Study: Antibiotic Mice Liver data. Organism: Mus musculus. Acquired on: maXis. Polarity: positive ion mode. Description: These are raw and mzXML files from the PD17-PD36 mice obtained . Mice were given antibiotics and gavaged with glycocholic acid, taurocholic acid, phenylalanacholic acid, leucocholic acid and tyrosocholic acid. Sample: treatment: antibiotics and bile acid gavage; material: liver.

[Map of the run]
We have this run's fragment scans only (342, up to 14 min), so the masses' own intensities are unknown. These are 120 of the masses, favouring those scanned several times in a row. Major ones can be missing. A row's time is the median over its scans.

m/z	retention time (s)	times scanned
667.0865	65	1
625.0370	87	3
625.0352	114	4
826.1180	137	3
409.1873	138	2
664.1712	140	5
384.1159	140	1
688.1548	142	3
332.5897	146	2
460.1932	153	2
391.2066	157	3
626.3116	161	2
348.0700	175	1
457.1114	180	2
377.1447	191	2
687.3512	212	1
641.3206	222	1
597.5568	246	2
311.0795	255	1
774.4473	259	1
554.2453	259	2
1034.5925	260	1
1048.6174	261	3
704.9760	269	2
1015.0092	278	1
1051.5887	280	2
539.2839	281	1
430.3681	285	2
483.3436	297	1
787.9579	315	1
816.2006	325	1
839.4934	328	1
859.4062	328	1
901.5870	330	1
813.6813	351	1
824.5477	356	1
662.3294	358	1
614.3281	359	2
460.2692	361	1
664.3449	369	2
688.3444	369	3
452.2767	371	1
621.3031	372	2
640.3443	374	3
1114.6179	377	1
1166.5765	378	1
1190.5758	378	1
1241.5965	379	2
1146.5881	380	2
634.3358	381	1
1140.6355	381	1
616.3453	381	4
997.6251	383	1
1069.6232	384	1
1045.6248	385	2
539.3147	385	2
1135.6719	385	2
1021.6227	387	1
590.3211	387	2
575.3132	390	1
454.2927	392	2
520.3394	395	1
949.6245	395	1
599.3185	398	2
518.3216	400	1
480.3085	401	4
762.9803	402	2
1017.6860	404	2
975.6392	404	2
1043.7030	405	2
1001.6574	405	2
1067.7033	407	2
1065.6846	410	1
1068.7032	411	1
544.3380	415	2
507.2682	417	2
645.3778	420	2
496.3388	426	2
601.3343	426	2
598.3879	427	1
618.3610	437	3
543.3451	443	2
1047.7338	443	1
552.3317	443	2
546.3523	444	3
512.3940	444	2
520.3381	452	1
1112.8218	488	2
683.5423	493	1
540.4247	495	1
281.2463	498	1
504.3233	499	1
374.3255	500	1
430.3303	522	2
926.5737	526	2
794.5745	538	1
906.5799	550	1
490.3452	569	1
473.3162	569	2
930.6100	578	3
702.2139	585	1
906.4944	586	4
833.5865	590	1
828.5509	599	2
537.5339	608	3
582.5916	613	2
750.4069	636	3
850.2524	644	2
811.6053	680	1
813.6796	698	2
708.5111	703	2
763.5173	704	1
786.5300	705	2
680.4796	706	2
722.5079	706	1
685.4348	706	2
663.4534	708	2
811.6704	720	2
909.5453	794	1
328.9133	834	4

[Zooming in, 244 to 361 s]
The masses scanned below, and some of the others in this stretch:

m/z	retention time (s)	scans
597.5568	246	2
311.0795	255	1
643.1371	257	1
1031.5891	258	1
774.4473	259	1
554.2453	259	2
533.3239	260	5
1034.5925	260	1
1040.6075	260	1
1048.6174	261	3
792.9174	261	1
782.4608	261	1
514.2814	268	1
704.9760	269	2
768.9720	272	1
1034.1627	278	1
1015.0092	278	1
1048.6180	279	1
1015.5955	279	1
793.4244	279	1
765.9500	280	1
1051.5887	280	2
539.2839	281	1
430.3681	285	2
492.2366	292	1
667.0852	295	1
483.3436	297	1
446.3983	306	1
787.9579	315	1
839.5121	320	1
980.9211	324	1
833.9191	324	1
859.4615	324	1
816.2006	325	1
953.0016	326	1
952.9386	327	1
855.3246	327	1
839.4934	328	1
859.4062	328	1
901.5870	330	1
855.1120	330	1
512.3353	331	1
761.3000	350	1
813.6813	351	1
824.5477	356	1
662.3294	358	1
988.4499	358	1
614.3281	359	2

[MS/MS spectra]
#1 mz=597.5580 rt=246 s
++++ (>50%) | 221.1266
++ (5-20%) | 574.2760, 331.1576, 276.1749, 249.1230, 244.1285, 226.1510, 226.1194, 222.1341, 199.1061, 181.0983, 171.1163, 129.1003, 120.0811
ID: Low-mass fragments fit 171.1163 C13H15+, 120.0811 C8H10N+. Commonly read as 120.0811 (phenylalanine immonium), though other structures fit.

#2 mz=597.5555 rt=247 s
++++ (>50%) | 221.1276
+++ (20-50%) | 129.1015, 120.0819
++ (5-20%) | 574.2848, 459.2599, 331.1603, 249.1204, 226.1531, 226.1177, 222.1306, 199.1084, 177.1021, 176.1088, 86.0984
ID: Tentative formulas, best first: C36H73N2O4+ 0.23.

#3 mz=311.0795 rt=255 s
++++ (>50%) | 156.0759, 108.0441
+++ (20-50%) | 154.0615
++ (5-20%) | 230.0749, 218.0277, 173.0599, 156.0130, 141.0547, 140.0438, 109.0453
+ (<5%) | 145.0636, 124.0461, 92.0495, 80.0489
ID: [M+H]+ of C12H14N4O4S, probably Sulfadimethoxine, COc1cc(NS(=O)(=O)c2ccc(N)cc2)nc(OC)n1. Class: Benzene and substituted derivatives.
Structure candidates for C12H14N4O4S [M+H]+, most likely first: Sulfadimethoxine, COc1cc(NS(=O)(=O)c2ccc(N)cc2)nc(OC)n1 (75%) | sulphamoprine, COc1cc(OC)nc(NS(=O)(=O)c2ccc(N)cc2)n1 (9%) | Sulfadoxine, COc1ncnc(NS(=O)(=O)c2ccc(N)cc2)c1OC (5%) | other (11%)
Assigned peaks: 218.0277: C11H8NO2S+ (loss of CH7N3O2) | 156.0759: C6H10N3O2+ from *Nc1cc(OC)nc(OC)n1 | 154.0615: C6H8N3O2+ from *Nc1cc(OC)nc(OC)n1 | 141.0547: C7H9O3+ | 108.0441: C6H6NO+ | 92.0495: C6H6N+ from *c1ccc(N)cc1 | 80.0489: C5H6N+

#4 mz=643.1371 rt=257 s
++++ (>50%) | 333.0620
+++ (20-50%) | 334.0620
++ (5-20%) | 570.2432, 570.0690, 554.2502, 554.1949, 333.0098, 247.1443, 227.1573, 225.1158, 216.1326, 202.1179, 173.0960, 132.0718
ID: Tentative composition C24H28N8NaO8S2+. Class: Benzene and substituted derivatives. Another ion of the same compound would help confirm this.
Assigned peaks: 202.1179: C8H16N3O3+ | 173.0960: C12H13O+

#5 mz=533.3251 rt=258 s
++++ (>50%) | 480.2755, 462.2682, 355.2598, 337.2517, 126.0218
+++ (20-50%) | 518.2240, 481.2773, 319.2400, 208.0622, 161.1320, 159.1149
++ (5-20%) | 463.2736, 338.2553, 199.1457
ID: The ion is C26H49N2O7S+.
Assigned peaks: 480.2755: C26H42NO5S+ (loss of 2 H2O + NH3) | 462.2682: C26H40NO4S+ | 355.2598: C19H35N2O4+ | 319.2400: C16H35N2O2S+ | 208.0622: C13H8N2O+• | 161.1320: C12H17+ | 126.0218: C2H8NO3S+

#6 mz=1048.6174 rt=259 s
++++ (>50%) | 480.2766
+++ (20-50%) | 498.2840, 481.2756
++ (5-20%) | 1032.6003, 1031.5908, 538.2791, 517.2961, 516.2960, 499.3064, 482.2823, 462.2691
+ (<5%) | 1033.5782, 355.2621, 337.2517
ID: [2M+NH4]+ of C26H45NO7S; probably Taurocholic acid, CC(CCC(=O)NCCS(=O)(=O)O)C1CCC2C3C(O)CC4CC(O)CCC4(C)C3CC(O)C12C or a near isomer. Class: Steroids and steroid derivatives. Another ion of the same compound would help confirm this.
Assigned peaks: 1031.5908: C52H91N2O14S2+ (loss of NH3) | 480.2766: C26H42NO5S+ | 355.2621: C24H35O2+

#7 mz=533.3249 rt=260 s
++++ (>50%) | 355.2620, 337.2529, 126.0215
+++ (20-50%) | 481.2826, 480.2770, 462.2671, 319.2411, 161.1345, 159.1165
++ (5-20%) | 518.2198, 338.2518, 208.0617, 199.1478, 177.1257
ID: C26H49N2O7S+; most likely C26H45NO7S as [M+NH4]+. No structure assigned. Class: Steroids and steroid derivatives.
Structure candidates for C26H45NO7S [M+NH4]+, most likely first: taurohyocholic acid, CC(CCC(=O)NCCS(=O)(=O)O)C1CCC2C3C(O)C(O)C4CC(O)CCC4(C)C3CCC12C (27%) | CC(CCC(=O)NCCS(=O)(=O)O)C1CCC2C3(O)CCC4CC(O)CCC4(C)C3CC(O)C12C (5%) | CC(CCC(=O)NCCS(=O)(=O)O)C1CCC2(O)C3C(O)CC4CC(O)CCC4(C)C3CCC12C (4%) | other (64%)
Assigned peaks: 480.2770: C26H42NO5S+ (loss of 2 H2O + NH3) | 462.2671: C26H40NO4S+ | 355.2620: C24H35O2+ | 338.2518: C20H36NOS+ | 337.2529: C24H33O+ | 199.1478: C15H19+ | 159.1165: C12H15+ | 126.0215: C2H8NO3S+

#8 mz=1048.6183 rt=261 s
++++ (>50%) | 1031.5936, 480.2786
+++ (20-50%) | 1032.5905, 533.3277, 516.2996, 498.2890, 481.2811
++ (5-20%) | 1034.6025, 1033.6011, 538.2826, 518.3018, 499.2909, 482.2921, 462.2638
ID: [2M+NH4]+ of C26H45NO7S; probably Taurocholic acid, CC(CCC(=O)NCCS(=O)(=O)O)C1CCC2C3C(O)CC4CC(O)CCC4(C)C3CC(O)C12C or a near isomer. Class: Steroids and steroid derivatives. Another ion of the same compound would help confirm this.

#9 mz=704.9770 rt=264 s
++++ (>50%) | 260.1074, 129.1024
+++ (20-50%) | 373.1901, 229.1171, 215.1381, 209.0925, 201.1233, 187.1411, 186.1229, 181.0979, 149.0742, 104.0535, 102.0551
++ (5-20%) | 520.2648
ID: Low-mass fragments fit 129.1024 C6H13N2O+, 102.0551 C4H8NO2+.

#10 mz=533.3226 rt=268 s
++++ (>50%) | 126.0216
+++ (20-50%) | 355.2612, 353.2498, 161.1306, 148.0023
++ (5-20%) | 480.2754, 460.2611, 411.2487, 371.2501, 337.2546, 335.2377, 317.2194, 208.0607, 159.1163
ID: C26H49N2O7S+; most likely C26H45NO7S as [M+NH4]+. No structure assigned. Class: Steroids and steroid derivatives. A better scan would help confirm this.
Structure candidates for C26H45NO7S [M+NH4]+, most likely first: taurohyocholic acid, CC(CCC(=O)NCCS(=O)(=O)O)C1CCC2C3C(O)C(O)C4CC(O)CCC4(C)C3CCC12C (22%) | CC(CCC(=O)NCCS(=O)(=O)O)C1CCC2C3(O)CCC4CC(O)CCC4(C)C3CC(O)C12C (4%) | CC(CCC(=O)NCCS(=O)(=O)O)C1CCC2(O)C3C(O)CC4CC(O)CCC4(C)C3CCC12C (3%) | other (71%)
Assigned peaks: 480.2754: C26H42NO5S+ (loss of 2 H2O + NH3) | 460.2611: C22H40N2O6S+• | 411.2487: C21H35N2O6+ | 371.2501: C23H35N2S+ | 353.2498: C21H37O2S+ | 337.2546: C21H37OS+ | 335.2377: C24H31O+ | 208.0607: C10H10NO4+ | 159.1163: C12H15+ | 126.0216: C2H8NO3S+

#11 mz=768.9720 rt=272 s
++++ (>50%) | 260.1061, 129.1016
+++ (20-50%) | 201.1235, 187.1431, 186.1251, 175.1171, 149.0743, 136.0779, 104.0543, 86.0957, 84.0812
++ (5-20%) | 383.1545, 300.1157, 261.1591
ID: Low-mass fragments fit 86.0957 C5H12N+, 84.0812 C5H10N+. Commonly read as 86.0957 (leucine or isoleucine immonium), 84.0812 (lysine or pipecolate immonium), though other structures fit.

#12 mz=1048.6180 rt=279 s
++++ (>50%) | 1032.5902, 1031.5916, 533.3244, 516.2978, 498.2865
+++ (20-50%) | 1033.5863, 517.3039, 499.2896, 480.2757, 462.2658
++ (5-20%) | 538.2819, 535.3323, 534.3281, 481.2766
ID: Tentative composition C52H94N3O14S2+. Another ion of the same compound would help confirm this.
Assigned peaks: 1031.5916: C52H91N2O14S2+ (loss of NH3) | 516.2978: C26H46NO7S+

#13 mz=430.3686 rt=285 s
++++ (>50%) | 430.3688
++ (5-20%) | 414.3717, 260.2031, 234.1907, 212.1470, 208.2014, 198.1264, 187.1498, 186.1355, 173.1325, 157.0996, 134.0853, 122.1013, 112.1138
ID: Tentative composition C28H48NO2+. A better scan would help confirm this.

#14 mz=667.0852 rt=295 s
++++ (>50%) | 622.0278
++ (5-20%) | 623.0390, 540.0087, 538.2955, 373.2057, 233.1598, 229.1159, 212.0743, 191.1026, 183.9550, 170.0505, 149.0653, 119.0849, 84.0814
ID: Precursor loses C2H7N to 622.0278. Low-mass fragments fit 119.0849 C9H11+.

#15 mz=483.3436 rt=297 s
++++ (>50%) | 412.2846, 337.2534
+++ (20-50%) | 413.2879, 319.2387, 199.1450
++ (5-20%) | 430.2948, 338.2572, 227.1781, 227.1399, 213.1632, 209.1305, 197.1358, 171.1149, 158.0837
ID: Formula C26H43NO6, ion [M+NH4]+. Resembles glycocholic acid (CC(CCC(=O)NCC(=O)O)C1CCC2C3C(O)CC4CC(O)CCC4(C)C3CC(O)C12C) but not peak for peak; possibly an isomer.
Assigned peaks: 430.2948: C26H40NO4+ (loss of 2 H2O + NH3) | 412.2846: C26H38NO3+ | 337.2534: C24H33O+ | 319.2387: C19H31N2O2+ | 227.1781: C17H23+ | 213.1632: C16H21+ | 158.0837: C10H10N2+•

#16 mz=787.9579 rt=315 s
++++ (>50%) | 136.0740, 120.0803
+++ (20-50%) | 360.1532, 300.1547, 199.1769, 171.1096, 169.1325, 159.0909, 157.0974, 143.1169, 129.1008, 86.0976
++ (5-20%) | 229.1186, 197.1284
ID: Low-mass fragments fit 159.0909 C10H11N2+, 157.0974 C7H13N2O2+, 120.0803 C8H10N+. Commonly read as 159.0909 (tryptophan immonium), 120.0803 (phenylalanine immonium), though other structures fit.

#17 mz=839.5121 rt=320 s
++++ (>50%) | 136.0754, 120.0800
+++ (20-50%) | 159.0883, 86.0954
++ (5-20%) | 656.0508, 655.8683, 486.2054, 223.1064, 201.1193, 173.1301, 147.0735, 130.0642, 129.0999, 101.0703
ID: Low-mass fragments fit 136.0754 C8H10NO+, 101.0703 C4H9N2O+. Commonly read as 136.0754 (tyrosine immonium), though other structures fit.

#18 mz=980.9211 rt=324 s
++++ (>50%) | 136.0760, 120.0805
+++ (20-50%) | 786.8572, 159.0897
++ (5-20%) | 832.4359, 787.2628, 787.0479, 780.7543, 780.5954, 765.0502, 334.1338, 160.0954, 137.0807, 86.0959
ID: Low-mass fragments fit 136.0760 C8H10NO+, 120.0805 C8H10N+, 86.0959 C5H12N+. Commonly read as 136.0760 (tyrosine immonium), 120.0805 (phenylalanine immonium), 86.0959 (leucine or isoleucine immonium), though other structures fit.

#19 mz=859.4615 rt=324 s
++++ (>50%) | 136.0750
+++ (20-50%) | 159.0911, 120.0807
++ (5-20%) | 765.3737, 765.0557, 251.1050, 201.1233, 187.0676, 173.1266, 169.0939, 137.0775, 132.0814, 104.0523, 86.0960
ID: Low-mass fragments fit 159.0911 C10H11N2+, 120.0807 C8H10N+, 86.0960 C5H12N+. Commonly read as 159.0911 (tryptophan immonium), 120.0807 (phenylalanine immonium), 86.0960 (leucine or isoleucine immonium), though other structures fit.

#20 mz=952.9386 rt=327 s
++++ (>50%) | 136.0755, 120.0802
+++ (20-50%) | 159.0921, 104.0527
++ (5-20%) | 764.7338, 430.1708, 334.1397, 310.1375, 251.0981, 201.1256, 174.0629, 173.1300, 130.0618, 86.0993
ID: Low-mass fragments fit 136.0755 C8H10NO+, 120.0802 C8H10N+. Commonly read as 136.0755 (tyrosine immonium), 120.0802 (phenylalanine immonium), though other structures fit.

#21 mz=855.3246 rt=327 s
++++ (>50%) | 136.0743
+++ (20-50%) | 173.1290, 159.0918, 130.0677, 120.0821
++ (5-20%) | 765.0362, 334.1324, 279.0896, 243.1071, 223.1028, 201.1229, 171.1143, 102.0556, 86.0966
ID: Low-mass fragments fit 159.0918 C10H11N2+, 86.0966 C5H12N+. Commonly read as 159.0918 (tryptophan immonium), 86.0966 (leucine or isoleucine immonium), though other structures fit.

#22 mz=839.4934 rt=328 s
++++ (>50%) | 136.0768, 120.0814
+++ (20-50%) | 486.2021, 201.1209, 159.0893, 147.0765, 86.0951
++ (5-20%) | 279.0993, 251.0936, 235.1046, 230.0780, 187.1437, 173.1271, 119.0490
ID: Low-mass fragments fit 147.0765 C5H11N2O3+.

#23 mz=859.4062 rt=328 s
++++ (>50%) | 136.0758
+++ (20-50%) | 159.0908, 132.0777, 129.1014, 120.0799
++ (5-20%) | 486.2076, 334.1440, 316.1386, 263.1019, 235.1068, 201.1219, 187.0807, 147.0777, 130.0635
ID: Low-mass fragments fit 136.0758 C8H10NO+. Commonly read as 136.0758 (tyrosine immonium), though other structures fit.

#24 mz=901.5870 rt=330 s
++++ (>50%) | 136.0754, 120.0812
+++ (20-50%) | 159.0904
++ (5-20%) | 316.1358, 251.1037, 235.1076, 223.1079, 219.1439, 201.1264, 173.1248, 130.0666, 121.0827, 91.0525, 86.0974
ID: Low-mass fragments fit 136.0754 C8H10NO+. Commonly read as 136.0754 (tyrosine immonium), though other structures fit.

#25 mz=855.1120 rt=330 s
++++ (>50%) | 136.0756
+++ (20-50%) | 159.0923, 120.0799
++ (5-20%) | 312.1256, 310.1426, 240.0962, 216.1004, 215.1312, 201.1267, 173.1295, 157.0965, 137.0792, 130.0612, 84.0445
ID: Low-mass fragments fit 136.0756 C8H10NO+, 84.0445 C4H6NO+. Commonly read as 136.0756 (tyrosine immonium), 84.0445 (glutamate or glutamine fragment), though other structures fit.

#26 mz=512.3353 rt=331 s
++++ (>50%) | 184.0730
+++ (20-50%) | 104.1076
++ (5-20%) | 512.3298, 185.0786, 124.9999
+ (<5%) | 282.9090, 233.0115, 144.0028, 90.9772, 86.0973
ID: A weak lead: LPC 16:0;O, C24H50NO8P, [M+H]+.
Assigned peaks: 512.3298: precursor | 124.9999: C2H6O4P+ | 104.1076: C5H14NO+

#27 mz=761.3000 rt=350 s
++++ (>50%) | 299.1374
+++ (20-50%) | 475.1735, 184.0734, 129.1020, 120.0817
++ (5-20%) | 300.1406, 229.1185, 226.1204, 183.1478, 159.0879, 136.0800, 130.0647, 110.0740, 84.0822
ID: Low-mass fragments fit 130.0647 C9H8N+, 129.1020 C6H13N2O+.

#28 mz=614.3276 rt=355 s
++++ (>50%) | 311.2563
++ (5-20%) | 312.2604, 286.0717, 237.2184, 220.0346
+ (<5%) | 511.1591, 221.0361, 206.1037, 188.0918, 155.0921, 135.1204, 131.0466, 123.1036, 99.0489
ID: Tentative composition C27H53NO12P+.

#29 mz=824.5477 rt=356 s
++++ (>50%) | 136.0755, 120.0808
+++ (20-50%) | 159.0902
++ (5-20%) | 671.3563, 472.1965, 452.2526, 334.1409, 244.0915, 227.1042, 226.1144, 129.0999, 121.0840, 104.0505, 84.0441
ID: Low-mass fragments fit 136.0755 C8H10NO+, 120.0808 C8H10N+, 84.0441 C4H6NO+. Commonly read as 136.0755 (tyrosine immonium), 120.0808 (phenylalanine immonium), though other structures fit.

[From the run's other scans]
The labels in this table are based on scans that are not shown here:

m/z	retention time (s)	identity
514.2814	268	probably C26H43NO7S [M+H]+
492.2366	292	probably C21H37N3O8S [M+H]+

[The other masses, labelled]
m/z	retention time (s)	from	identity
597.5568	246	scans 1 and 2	not assigned
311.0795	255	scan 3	likely Sulfadimethoxine, C12H14N4O4S [M+H]+, often an added standard
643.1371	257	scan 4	tentatively C24H28N8NaO8S2+
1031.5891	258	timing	probably [2M+H]+ of the molecule that gives 1048.6174 (likely Taurocholic acid or an isomer)
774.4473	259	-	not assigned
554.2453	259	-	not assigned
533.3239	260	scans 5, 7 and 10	probably C26H45NO7S [M+NH4]+
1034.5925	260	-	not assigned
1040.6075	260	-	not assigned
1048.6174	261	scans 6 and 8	likely Taurocholic acid or an isomer, C26H45NO7S [2M+NH4]+
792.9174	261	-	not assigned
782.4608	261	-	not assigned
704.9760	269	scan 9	not assigned
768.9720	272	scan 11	not assigned
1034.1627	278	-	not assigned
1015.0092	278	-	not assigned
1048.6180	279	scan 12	tentatively C52H94N3O14S2+
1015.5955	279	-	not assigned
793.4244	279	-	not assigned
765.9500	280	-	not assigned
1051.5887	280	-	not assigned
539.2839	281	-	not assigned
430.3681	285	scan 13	tentatively C28H48NO2+
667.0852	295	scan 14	not assigned
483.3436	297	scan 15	tentatively glycocholic acid or an isomer, C26H43NO6 [M+NH4]+
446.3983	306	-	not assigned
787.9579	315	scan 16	not assigned
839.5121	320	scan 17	not assigned
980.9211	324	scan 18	not assigned
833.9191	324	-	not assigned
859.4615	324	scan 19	not assigned
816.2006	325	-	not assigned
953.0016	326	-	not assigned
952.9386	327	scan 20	not assigned
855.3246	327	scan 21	not assigned
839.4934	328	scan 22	not assigned
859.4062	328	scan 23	not assigned
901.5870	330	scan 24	not assigned
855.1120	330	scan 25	not assigned
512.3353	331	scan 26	tentatively LPC 16:0;O, C24H50NO8P [M+H]+
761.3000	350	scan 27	not assigned
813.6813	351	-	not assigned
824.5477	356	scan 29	not assigned
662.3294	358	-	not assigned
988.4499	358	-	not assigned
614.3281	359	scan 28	tentatively C27H53NO12P+

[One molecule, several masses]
- At 261 s, 2 masses probably come from one molecule, likely Taurocholic acid or an isomer (C26H45NO7S): 1048.6174 [2M+NH4]+ and 1031.5891 [2M+H]+.